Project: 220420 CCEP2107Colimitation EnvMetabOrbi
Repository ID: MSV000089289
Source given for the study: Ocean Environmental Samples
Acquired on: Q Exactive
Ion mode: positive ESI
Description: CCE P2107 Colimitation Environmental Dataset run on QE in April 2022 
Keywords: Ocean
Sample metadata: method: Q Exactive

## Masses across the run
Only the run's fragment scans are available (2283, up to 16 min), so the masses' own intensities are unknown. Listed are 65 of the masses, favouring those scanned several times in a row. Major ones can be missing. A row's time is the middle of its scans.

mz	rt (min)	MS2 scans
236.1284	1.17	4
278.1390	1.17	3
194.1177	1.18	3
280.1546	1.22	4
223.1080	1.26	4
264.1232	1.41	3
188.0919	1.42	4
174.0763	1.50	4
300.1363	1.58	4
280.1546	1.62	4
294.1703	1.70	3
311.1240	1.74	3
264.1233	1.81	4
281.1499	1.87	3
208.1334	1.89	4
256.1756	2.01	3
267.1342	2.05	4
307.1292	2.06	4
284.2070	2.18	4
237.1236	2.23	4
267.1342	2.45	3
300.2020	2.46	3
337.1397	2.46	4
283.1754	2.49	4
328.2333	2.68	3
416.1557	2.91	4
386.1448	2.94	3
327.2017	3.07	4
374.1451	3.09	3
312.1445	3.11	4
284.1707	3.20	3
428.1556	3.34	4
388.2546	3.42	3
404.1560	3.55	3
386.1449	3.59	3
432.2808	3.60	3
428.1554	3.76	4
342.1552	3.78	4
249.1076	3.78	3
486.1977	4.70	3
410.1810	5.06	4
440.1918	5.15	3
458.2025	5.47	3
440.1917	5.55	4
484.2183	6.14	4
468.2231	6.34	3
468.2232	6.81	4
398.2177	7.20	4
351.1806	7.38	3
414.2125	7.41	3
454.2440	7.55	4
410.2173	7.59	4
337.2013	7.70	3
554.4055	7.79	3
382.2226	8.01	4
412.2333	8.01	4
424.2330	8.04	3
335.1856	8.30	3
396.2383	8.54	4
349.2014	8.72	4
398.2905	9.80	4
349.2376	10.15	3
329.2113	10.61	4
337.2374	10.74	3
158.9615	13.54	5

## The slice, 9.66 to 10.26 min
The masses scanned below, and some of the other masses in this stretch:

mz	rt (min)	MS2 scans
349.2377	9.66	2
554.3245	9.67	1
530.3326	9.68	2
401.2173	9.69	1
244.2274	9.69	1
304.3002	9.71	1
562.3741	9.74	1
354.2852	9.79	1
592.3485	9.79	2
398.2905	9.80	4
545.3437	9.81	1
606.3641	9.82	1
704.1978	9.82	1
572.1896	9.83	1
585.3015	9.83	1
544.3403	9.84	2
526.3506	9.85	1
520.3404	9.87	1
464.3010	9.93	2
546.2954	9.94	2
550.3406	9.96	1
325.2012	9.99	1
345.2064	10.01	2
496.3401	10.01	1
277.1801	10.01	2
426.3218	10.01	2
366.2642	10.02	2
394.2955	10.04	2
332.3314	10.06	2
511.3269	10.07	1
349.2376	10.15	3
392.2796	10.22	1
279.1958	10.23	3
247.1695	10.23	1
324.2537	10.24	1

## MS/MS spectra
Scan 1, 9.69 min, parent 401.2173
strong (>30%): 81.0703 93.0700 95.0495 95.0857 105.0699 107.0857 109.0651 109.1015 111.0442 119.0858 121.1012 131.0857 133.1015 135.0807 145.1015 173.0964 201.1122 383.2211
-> Ion formula probably C20H33O8+.

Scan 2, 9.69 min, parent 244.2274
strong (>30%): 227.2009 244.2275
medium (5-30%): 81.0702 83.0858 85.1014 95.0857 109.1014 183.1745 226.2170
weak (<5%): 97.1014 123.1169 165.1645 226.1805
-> Mass differences fit NH3 to 227.2009, H2O to 226.2170. Tentatively N-lauroylethanolamine, CCCCCCCCCCCC(=O)NCCO or a related isomer (C14H29NO2, [M+H]+). Class: Organonitrogen compounds.

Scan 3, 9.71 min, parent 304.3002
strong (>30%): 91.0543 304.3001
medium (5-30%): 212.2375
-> Benzododecinium, CCCCCCCCCCCC[N+](C)(C)Cc1ccccc1 or a close isomer (C21H38N, [M]+). Class: Benzene and substituted derivatives.

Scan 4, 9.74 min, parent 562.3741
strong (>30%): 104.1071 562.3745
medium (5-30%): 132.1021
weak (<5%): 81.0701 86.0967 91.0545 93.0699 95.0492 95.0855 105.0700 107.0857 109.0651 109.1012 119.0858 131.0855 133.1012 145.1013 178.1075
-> Tentatively LDGCC 22:6, CCC=CCC=CCC=CCC=CCC=CCC=CCCC(=O)OCC(O)COC(OCC[N+](C)(C)C)C(=O)[O-] or a related isomer (C32H51NO7, [M+H]+).

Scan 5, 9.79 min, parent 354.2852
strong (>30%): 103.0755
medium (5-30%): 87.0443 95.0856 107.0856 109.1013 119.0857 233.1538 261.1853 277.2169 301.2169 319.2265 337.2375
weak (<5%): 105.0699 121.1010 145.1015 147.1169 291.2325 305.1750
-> Small ions: 109.1013 C8H13+, 107.0856 C8H11+, 103.0755 C5H11O2+, 95.0856 C7H11+, 87.0443 C4H7O2+. No formula scored well. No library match.

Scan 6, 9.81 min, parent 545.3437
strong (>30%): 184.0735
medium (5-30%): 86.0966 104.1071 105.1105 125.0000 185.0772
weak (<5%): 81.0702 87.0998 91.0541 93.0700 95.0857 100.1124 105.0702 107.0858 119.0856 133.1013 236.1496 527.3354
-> Probably LPC 20:4, C28H50NO7P, as [M+H]+. The selected precursor is its M+1 isotope peak.

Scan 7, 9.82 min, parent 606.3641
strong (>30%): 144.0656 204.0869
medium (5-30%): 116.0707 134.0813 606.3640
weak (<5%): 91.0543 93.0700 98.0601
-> Small ions: 144.0656 C6H10NO3+, 134.0813 C5H12NO3+, 116.0707 C5H10NO2+. Formula candidates: C33H52NO9+, score 0.87. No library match.

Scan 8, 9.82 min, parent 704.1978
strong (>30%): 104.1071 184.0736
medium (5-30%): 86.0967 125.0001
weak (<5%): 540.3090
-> Small ions: 104.1071 C5H14NO+, 86.0967 C5H12N+. Often a marker: 104.1071 (choline); isomers are possible. No formula scored well. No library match.

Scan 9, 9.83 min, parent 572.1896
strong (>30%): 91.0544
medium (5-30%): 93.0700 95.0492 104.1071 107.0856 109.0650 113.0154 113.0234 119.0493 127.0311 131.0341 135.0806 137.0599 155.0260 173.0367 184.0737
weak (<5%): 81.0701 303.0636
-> Small ions: 137.0599 C8H9O2+, 135.0806 C9H11O+, 131.0341 C5H7O4+, 95.0492 C6H7O+, 91.0544 C7H7+. Often a marker: 91.0544 (benzyl or tropylium); isomers are possible. Formula candidates: C25H35NO12P+, score 0.33. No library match.

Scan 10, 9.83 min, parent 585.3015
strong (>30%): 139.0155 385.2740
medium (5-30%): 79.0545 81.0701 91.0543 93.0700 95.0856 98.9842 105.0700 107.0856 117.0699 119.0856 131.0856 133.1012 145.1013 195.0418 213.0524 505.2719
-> Small ions: 105.0700 C8H9+, 93.0700 C7H9+, 91.0543 C7H7+, 81.0701 C6H9+, 79.0545 C6H7+. Often a marker: 91.0543 (benzyl or tropylium); isomers are possible. No formula scored well. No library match.

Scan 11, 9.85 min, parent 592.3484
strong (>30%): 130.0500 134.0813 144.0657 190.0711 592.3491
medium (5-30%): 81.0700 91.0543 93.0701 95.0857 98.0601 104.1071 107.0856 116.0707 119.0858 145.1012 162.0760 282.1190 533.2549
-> Ion formula probably C32H50NO9+. A better scan would help confirm this.

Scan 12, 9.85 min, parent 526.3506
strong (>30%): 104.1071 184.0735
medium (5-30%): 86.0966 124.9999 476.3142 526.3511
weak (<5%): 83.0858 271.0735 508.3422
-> A weak lead: LPC 17:0;O, C25H52NO8P, [M+H]+.

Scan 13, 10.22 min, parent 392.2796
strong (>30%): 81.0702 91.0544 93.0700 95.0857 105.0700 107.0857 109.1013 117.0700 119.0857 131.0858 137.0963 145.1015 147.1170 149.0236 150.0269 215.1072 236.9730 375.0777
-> Ion C23H38NO4+, likely [M+NH4]+ of C23H34O4; structure open.

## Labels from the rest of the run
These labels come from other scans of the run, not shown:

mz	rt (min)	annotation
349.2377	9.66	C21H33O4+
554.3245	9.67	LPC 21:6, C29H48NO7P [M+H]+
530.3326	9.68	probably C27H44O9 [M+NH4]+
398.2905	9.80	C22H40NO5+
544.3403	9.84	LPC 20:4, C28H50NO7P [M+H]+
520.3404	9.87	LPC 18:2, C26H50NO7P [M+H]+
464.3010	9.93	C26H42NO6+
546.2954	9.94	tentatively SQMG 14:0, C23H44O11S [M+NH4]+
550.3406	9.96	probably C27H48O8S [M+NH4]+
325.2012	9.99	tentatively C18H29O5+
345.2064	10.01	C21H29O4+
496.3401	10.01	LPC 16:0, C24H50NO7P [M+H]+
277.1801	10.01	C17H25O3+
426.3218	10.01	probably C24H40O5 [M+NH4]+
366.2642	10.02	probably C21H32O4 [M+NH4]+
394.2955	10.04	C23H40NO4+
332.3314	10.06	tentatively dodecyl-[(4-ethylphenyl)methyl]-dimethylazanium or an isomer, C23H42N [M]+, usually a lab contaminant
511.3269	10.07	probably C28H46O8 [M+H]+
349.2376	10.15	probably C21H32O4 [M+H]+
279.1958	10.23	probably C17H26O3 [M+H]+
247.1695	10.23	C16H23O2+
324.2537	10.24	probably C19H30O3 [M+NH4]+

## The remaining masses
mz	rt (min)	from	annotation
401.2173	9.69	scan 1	tentatively C20H33O8+
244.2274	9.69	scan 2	tentatively N-lauroylethanolamine or an isomer, C14H29NO2 [M+H]+
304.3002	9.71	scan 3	Benzododecinium or an isomer, C21H38N [M]+, usually a lab contaminant
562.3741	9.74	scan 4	tentatively LDGCC 22:6 or an isomer, C32H51NO7 [M+H]+
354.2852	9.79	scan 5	unknown
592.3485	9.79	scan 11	tentatively C32H50NO9+
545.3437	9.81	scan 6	perhaps an isotope peak of C28H51NO7P+
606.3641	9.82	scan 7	unknown
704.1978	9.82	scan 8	unknown
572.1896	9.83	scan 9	unknown
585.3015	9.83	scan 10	unknown
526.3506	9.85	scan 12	tentatively LPC 17:0;O, C25H52NO8P [M+H]+
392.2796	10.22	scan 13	probably C23H34O4 [M+NH4]+